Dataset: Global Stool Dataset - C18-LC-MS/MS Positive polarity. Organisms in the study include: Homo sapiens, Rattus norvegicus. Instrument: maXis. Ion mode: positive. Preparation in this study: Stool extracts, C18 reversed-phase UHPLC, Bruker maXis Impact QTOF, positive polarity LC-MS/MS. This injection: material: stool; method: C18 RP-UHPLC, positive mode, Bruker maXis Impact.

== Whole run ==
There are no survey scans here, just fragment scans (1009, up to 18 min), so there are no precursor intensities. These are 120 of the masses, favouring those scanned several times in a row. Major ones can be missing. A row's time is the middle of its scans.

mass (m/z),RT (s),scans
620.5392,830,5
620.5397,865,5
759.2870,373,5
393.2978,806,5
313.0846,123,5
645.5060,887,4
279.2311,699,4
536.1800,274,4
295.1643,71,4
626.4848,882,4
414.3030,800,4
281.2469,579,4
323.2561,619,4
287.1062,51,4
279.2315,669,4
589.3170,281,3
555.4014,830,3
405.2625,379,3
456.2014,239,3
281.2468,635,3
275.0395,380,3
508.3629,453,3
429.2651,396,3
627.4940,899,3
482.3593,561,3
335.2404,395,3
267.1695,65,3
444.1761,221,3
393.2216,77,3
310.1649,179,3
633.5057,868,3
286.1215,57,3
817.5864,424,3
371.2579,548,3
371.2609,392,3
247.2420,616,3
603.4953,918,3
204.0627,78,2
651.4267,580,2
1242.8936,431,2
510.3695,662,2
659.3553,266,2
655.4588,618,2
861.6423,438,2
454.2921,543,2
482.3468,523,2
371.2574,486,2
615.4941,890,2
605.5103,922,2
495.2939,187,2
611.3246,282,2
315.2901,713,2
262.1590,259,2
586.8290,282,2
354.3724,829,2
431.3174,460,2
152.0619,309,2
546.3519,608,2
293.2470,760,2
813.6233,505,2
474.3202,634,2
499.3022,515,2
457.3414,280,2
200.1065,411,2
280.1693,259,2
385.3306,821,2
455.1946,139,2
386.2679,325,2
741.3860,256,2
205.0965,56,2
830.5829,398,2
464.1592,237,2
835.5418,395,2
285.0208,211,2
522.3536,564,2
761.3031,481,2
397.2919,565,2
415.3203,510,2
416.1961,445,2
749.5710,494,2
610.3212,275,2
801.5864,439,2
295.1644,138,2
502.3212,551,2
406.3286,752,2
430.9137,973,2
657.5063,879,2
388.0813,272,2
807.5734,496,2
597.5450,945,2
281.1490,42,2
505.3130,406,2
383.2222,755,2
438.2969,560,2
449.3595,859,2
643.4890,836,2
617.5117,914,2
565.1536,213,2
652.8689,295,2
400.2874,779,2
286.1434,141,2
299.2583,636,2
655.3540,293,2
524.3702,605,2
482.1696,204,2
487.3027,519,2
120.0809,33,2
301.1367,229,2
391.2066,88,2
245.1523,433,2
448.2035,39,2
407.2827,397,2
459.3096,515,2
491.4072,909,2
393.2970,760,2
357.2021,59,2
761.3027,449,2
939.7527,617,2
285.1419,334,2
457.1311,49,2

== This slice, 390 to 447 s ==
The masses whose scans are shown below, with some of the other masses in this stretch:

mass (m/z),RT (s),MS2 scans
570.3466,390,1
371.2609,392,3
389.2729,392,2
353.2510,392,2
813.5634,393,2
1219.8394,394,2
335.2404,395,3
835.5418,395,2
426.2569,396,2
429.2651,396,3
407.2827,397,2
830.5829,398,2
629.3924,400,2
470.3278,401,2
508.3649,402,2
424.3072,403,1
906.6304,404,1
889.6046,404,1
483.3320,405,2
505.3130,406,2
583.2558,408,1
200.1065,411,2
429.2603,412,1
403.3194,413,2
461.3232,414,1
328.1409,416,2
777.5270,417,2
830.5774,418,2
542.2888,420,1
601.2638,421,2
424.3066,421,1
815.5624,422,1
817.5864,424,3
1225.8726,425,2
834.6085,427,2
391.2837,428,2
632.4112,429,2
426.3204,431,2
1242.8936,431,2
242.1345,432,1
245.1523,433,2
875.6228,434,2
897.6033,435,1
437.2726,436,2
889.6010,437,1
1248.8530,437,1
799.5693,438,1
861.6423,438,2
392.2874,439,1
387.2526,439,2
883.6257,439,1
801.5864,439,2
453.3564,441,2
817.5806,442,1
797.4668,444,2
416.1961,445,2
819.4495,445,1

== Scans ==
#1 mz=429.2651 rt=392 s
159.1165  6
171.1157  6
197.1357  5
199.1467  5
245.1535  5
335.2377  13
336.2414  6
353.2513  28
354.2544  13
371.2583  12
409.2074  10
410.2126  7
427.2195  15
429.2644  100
Tentative composition C26H37O5+. This scan alone may not settle the call.

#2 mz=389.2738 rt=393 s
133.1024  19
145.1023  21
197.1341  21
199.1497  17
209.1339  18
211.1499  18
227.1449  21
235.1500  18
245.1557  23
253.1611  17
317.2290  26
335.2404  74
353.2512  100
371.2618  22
Losses from the precursor: H2O to 371.2618, 2 H2O to 353.2512, 3 H2O to 335.2404.

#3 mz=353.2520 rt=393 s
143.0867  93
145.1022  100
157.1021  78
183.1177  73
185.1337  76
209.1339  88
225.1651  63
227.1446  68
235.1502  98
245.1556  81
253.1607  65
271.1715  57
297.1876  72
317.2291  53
Losses from the precursor: 2 H2O to 317.2291, C4H8 to 297.1876.

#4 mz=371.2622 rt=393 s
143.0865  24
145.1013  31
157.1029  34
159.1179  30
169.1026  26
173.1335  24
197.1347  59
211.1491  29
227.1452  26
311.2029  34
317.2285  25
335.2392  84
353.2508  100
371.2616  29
Ranked ion formulas (unconfirmed): C21H39O3S+ 0.23. Losses from the precursor: H2O to 353.2508, 2 H2O to 335.2392, 3 H2O to 317.2285. Small ions: 145.1013 C11H13+.

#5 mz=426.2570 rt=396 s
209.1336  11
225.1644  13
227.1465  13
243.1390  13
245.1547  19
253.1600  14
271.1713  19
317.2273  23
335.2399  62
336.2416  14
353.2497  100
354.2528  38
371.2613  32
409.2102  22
Unknown.

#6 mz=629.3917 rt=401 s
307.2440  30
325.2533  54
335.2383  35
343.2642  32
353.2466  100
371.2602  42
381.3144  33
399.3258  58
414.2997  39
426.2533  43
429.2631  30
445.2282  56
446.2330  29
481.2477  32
The ion is C33H57O11+. This scan alone may not settle the call. Some main peaks are unassigned, so the spectrum may be mixed.

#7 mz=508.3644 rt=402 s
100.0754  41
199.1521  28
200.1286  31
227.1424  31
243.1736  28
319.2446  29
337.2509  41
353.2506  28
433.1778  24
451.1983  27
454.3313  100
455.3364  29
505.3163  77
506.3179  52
Tentative composition C29H50NO6+. Some main peaks are unassigned, so the spectrum may be mixed.

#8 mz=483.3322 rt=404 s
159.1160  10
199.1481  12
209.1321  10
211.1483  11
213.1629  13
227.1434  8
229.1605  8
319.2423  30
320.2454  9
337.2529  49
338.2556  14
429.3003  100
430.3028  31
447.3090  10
Ion C27H47O7+, likely [M+H]+ of C27H46O7; structure open. (p = 0.98).
Possible structures for C27H46O7 [M+H]+ (probability): CC(CCC(=O)OCC(O)CO)C1CCC2C3C(O)CC4CC(O)CCC4(C)C3CC(O)C12C (in silico) 0.15 | CC(CCC(=O)OC(CO)CO)C1CCC2C3C(O)CC4CC(O)CCC4(C)C3CC(O)C12C (in silico) 0.05 | something else 0.80
Fragment ions: m/z 159.1160 C12H15+ | m/z 199.1481 C15H19+ | m/z 209.1321 C16H17+ | m/z 211.1483 C16H19+ | m/z 213.1629 C16H21+ | m/z 227.1434 C16H19O+ | m/z 319.2423 C24H31+ | m/z 337.2529 C24H33O+ | m/z 429.3003 C27H41O4+ (loss of 3 H2O) | m/z 447.3090 C27H43O5+ (loss of 2 H2O)

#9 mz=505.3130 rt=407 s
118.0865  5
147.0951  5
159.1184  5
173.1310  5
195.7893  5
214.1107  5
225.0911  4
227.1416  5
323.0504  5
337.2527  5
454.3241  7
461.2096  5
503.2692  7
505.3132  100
Appears at about the same time as scan 8, and the two masses fit one molecule, C27H46O7, as [M+H]+ there and [M+Na]+ here. That would make the ion C27H46NaO7+.

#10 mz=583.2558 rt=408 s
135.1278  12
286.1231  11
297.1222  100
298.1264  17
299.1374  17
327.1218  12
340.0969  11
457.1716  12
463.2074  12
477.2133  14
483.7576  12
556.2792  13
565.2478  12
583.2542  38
Ion C33H35N4O6+, likely [M+H]+ of C33H34N4O6; structure open. (p = 0.88).
Fragment ions: m/z 286.1231 C20H16NO+ | m/z 297.1222 C17H17N2O3+ | m/z 299.1374 C17H19N2O3+ | m/z 340.0969 C22H14NO3+ | m/z 457.1716 C27H25N2O5+ | m/z 463.2074 C28H31O6+ | m/z 583.2542 precursor

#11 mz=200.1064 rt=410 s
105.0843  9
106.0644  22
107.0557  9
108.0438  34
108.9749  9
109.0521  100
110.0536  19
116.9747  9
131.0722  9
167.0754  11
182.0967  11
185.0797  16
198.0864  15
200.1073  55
Ion C13H14NO+, likely [M+H]+ of C13H13NO; structure open. (p = 0.84).
Possible structures for C13H13NO [M+H]+ (probability): p-(p-Toluidino)phenol, Cc1ccc(Nc2ccc(O)cc2)cc1 0.16 | something else 0.84
Fragment ions: m/z 106.0644 C7H8N+ (loss of C6H6O) | m/z 108.0438 C6H6NO+ (loss of C7H8) | m/z 109.0521 C6H7NO+• | m/z 182.0967 C13H12N+ (loss of H2O) | m/z 200.1073 precursor

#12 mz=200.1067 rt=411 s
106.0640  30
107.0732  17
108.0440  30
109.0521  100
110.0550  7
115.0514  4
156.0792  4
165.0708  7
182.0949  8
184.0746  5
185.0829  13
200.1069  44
Ion C13H14NO+, likely [M+H]+ of C13H13NO; structure open. (p = 0.96). Class: Benzene and substituted derivatives.
Fragment ions: m/z 106.0640 C7H8N+ (loss of C6H6O) | m/z 107.0732 C7H9N+• | m/z 108.0440 C6H6NO+ (loss of C7H8) | m/z 109.0521 C6H7NO+• | m/z 182.0949 C13H12N+ (loss of H2O) | m/z 184.0746 C12H10NO+ (loss of CH4) | m/z 185.0829 C12H11NO+• | m/z 200.1069 precursor

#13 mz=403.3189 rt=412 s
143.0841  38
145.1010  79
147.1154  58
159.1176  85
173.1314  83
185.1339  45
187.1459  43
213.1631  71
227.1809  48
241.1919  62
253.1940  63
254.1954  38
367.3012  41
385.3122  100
The ion is C26H43O3+. This scan alone may not settle the call.

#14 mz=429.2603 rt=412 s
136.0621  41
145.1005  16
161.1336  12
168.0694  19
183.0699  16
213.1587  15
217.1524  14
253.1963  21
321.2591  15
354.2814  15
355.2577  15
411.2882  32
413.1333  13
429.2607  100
Tentative composition C24H38NaO5+. This scan alone may not settle the call. Some main peaks are unassigned, so the spectrum may be mixed.

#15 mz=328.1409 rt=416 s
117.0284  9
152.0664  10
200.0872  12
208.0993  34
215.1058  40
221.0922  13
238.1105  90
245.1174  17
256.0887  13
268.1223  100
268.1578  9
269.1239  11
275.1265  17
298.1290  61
Losses from the precursor: CH2O to 298.1290.

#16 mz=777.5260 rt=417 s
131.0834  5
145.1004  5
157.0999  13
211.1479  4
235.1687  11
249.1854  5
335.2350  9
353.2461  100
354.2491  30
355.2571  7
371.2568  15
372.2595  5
Small ions: 157.0999 C12H13+, 145.1004 C11H13+.

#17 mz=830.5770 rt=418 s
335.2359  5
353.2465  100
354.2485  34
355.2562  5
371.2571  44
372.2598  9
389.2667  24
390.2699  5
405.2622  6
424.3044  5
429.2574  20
Tentatively 3-alpha-7-beta-12-keto, CC(CCC(=O)O)C1CCC2C3C(O)CC4CC(O)CCC4(C)C3CC(=O)C12C or a related isomer (C24H38O5, [2M+NH4]+). This ion alone may not settle the call. (p = 0.58).
Fragment ions: m/z 335.2359 C24H31O+ | m/z 353.2465 C24H33O2+ | m/z 371.2571 C24H35O3+ | m/z 389.2667 C24H37O4+ | m/z 405.2622 C24H37O5+ | m/z 424.3044 C24H42NO5+ | m/z 429.2574 C33H33+

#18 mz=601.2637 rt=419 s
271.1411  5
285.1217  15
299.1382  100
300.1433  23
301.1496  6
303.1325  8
The ion is C33H37N4O7+. (p = 0.95).
Fragment ions: m/z 285.1217 C16H17N2O3+ | m/z 299.1382 C17H19N2O3+ | m/z 303.1325 C16H19N2O4+

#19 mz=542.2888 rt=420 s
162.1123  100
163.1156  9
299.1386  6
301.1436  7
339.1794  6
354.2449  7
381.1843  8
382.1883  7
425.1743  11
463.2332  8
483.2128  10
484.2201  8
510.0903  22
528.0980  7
Losses from the precursor: C3H9N to 483.2128. Small ions: 162.1123 C7H16NO3+.

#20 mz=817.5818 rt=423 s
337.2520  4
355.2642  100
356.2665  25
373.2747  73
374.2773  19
The ion is C48H81O10+. (p = 1.00).
Fragment ions: m/z 337.2520 C24H33O+ | m/z 355.2642 C24H35O2+ | m/z 373.2747 C24H37O3+

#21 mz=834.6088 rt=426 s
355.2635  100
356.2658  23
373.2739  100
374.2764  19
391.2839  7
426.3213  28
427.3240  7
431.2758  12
The ion is C48H84NO10+. (p = 0.97). Class: Steroids and steroid derivatives.
Fragment ions: m/z 355.2635 C24H35O2+ | m/z 373.2739 C24H37O3+ | m/z 391.2839 C24H39O4+ | m/z 426.3213 C24H44NO5+ | m/z 431.2758 C26H39O5+

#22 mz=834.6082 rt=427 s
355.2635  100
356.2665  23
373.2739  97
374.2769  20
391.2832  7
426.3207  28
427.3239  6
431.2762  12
The ion is C48H84NO10+. (p = 0.97).
Fragment ions: m/z 355.2635 C24H35O2+ | m/z 373.2739 C24H37O3+ | m/z 391.2832 C24H39O4+ | m/z 426.3207 C24H44NO5+ | m/z 431.2762 C26H39O5+

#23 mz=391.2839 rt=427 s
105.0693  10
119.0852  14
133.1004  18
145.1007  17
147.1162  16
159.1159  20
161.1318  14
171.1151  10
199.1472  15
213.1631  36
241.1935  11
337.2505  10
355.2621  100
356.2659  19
The ion is C24H39O4+. (p = 1.00). Class: Steroids and steroid derivatives.
Fragment ions: m/z 105.0693 C8H9+ | m/z 119.0852 C9H11+ | m/z 133.1004 C10H13+ | m/z 145.1007 C11H13+ | m/z 147.1162 C11H15+ | m/z 159.1159 C12H15+ | m/z 161.1318 C12H17+ | m/z 199.1472 C15H19+ | m/z 213.1631 C16H21+ | m/z 241.1935 C18H25+ | m/z 337.2505 C24H33O+ (loss of 3 H2O) | m/z 355.2621 C24H35O2+ (loss of 2 H2O)

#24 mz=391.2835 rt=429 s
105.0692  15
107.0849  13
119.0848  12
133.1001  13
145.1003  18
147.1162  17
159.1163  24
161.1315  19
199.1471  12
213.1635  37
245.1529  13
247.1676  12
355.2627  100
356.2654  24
The ion is C24H39O4+. (p = 1.00).
Fragment ions: m/z 105.0692 C8H9+ | m/z 107.0849 C8H11+ | m/z 119.0848 C9H11+ | m/z 133.1001 C10H13+ | m/z 145.1003 C11H13+ | m/z 147.1162 C11H15+ | m/z 159.1163 C12H15+ | m/z 161.1315 C12H17+ | m/z 199.1471 C15H19+ | m/z 213.1635 C16H21+ | m/z 245.1529 C16H21O2+ | m/z 247.1676 C16H23O2+ | m/z 355.2627 C24H35O2+ (loss of 2 H2O)

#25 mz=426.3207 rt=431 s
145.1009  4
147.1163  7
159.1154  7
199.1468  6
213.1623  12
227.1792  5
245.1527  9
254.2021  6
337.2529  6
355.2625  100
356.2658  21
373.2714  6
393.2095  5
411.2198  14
Formula C24H40O5, ion [M+NH4]+. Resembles cholic acid (CC(CCC(=O)O)C1CCC2C3C(O)CC4CC(O)CCC4(C)C3CC(O)C12C) but not peak for peak; possibly an isomer.
Fragment ions: m/z 145.1009 C11H13+ | m/z 147.1163 C11H15+ | m/z 159.1154 C12H15+ | m/z 199.1468 C15H19+ | m/z 213.1623 C16H21+ | m/z 227.1792 C17H23+ | m/z 337.2529 C24H33O+ | m/z 355.2625 C24H35O2+

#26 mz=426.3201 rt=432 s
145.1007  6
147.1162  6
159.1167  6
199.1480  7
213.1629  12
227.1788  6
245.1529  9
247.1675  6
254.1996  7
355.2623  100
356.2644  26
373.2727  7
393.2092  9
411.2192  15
Tentative: cholic acid (C24H40O5, [M+NH4]+), CC(CCC(=O)O)C1CCC2C3C(O)CC4CC(O)CCC4(C)C3CC(O)C12C, or a close isomer.
Fragment ions: m/z 145.1007 C11H13+ | m/z 147.1162 C11H15+ | m/z 159.1167 C12H15+ | m/z 199.1480 C15H19+ | m/z 213.1629 C16H21+ | m/z 227.1788 C17H23+ | m/z 355.2623 C24H35O2+

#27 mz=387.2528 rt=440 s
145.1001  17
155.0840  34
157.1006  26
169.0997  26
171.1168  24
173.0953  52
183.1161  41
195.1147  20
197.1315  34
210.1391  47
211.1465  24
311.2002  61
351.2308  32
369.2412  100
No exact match. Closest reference: a known compound, CC(CCC(=O)O)C1CCC2C3CC(=O)C4CC(=O)CCC4(C)C3CCC12C ([M+H]+ 389.2686), shifted by -2.0157 (-H2). Ion C24H35O4+, neutral C24H34O4. The scaffold is a hypothesis.
Fragment ions: m/z 145.1001 C11H13+ | m/z 157.1006 C12H13+ | m/z 169.0997 C13H13+ | m/z 171.1168 C13H15+ | m/z 173.0953 C12H13O+ | m/z 183.1161 C14H15+ | m/z 197.1315 C15H17+ | m/z 211.1465 C16H19+ | m/z 311.2002 C21H27O2+ (loss of C3H8O2) | m/z 351.2308 C24H31O2+ (loss of 2 H2O) | m/z 369.2412 C24H33O3+ (loss of H2O)

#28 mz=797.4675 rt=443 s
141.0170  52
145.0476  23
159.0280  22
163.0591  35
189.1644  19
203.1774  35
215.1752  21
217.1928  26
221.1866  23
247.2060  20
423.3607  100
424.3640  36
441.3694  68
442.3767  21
Tentatively Soyasaponin III, CC1(C)CC(O)C2(C)CCC3(C)C(=CCC4C5(C)CCC(OC6OC(C(=O)O)C(O)C(O)C6OC6OC(CO)C(O)C(O)C6O)C(C)(CO)C5CCC43C)C2C1 or a related isomer (C42H68O14, [M+H]+). (p = 0.67). Class: Prenol lipids.
Fragment ions: m/z 141.0170 C6H5O4+ | m/z 159.0280 C6H7O5+ | m/z 163.0591 C6H11O5+ | m/z 189.1644 C14H21+ | m/z 247.2060 C17H27O+ | m/z 423.3607 C30H47O+ | m/z 441.3694 C30H49O2+ | m/z 442.3767 C30H50O2+•

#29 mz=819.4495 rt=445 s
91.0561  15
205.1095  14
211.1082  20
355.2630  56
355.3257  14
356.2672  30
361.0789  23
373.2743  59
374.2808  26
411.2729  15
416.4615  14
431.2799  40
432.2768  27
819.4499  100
Elutes with scan 28, and the two masses fit one molecule, C42H68O14, as [M+H]+ there and [M+Na]+ here. That would make the ion C42H68NaO14+.
Possible structures for C42H68O14 [M+Na]+ (probability): Soyasaponin III, CC1(C)CC(O)C2(C)CCC3(C)C(=CCC4C5(C)CCC(OC6OC(C(=O)O)C(O)C(O)C6OC6OC(CO)C(O)C(O)C6O)C(C)(CO)C5CCC43C)C2C1 0.40 | CC1(C)CCC2(CO)C(O)CC3(C)C(=CCC4C5(C)CCC(OC6OC(C(=O)O)C(O)C(OC7OC(CO)C(O)C(O)C7O)C6O)C(C)(C)C5CCC43C)C2C1 0.04 | CC1(C)CC2C3=CCC4C5(C)CCC(OC6OC(C(=O)O)C(O)C(O)C6OC6OC(CO)C(O)C(O)C6O)C(C)(CO)C5CCC4(C)C3(C)CCC2(C)CC1O 0.03 | something else 0.53
Fragment ions: m/z 211.1082 C13H16NaO+ | m/z 355.2630 C24H35O2+ | m/z 356.2672 C22H37NaO2+• | m/z 373.2743 C24H37O3+ | m/z 374.2808 C24H38O3+• | m/z 431.2799 C26H39O5+ | m/z 819.4499 precursor

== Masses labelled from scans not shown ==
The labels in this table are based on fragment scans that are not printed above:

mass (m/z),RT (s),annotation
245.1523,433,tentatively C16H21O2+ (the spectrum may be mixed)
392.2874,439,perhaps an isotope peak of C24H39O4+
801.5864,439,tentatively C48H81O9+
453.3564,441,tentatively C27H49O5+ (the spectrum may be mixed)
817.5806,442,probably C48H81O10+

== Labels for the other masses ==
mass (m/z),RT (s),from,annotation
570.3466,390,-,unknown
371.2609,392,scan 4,unknown
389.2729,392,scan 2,unknown
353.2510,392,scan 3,unknown
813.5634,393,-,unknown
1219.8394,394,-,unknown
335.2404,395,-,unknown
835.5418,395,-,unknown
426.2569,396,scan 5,unknown
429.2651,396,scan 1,tentatively C26H37O5+
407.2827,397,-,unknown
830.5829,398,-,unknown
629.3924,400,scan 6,probably C33H57O11+ (the spectrum may be mixed)
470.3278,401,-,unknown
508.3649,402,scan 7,tentatively C29H50NO6+ (the spectrum may be mixed)
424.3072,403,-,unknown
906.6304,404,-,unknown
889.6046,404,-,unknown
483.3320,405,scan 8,probably C27H46O7 [M+H]+
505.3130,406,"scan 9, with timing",probably [M+Na]+ of the molecule that gives 483.3320 (C27H46O7)
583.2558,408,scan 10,probably C33H34N4O6 [M+H]+
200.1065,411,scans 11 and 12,probably C13H13NO [M+H]+
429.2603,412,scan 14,tentatively C24H38NaO5+ (the spectrum may be mixed)
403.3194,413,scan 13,probably C26H43O3+
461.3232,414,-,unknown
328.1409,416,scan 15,unknown
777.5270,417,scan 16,unknown
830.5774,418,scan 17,"tentatively 3-alpha-7-beta-12-keto or an isomer, C24H38O5 [2M+NH4]+"
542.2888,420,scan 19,unknown
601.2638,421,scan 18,C33H37N4O7+
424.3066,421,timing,probably [M+NH4]+ of the molecule that gives 830.5774 (tentatively 3-alpha-7-beta-12-keto or an isomer)
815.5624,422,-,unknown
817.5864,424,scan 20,C48H81O10+
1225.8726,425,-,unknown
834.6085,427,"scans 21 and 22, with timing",probably [2M+NH4]+ of the molecule that gives 426.3204 (tentatively cholic acid or an isomer)
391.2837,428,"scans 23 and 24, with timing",probably [M+H-H2O]+ of the molecule that gives 426.3204 (tentatively cholic acid or an isomer)
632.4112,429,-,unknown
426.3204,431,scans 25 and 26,"tentatively cholic acid or an isomer, C24H40O5 [M+NH4]+"
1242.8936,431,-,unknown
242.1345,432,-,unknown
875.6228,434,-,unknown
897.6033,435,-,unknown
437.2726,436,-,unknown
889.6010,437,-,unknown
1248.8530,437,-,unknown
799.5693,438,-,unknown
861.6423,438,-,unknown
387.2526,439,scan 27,probably C24H34O4 [M+H]+
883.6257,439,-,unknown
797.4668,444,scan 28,"tentatively Soyasaponin III or an isomer, C42H68O14 [M+H]+"
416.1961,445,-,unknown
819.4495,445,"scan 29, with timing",probably [M+Na]+ of the molecule that gives 797.4668 (tentatively Soyasaponin III or an isomer)

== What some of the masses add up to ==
- At 405 s, 2 masses probably come from one molecule, C27H46O7: 483.3320 [M+H]+ and 505.3130 [M+Na]+.
- At 418 s, 2 masses probably come from one molecule, tentatively 3-alpha-7-beta-12-keto or an isomer (C24H38O5): 830.5774 [2M+NH4]+ and 424.3066 [M+NH4]+.
- At 431 s, 3 masses probably come from one molecule, tentatively cholic acid or an isomer (C24H40O5): 426.3204 [M+NH4]+, 391.2837 [M+H-H2O]+ and 834.6085 [2M+NH4]+.
- At 444 s, 2 masses probably come from one molecule, tentatively Soyasaponin III or an isomer (C42H68O14): 797.4668 [M+H]+ and 819.4495 [M+Na]+.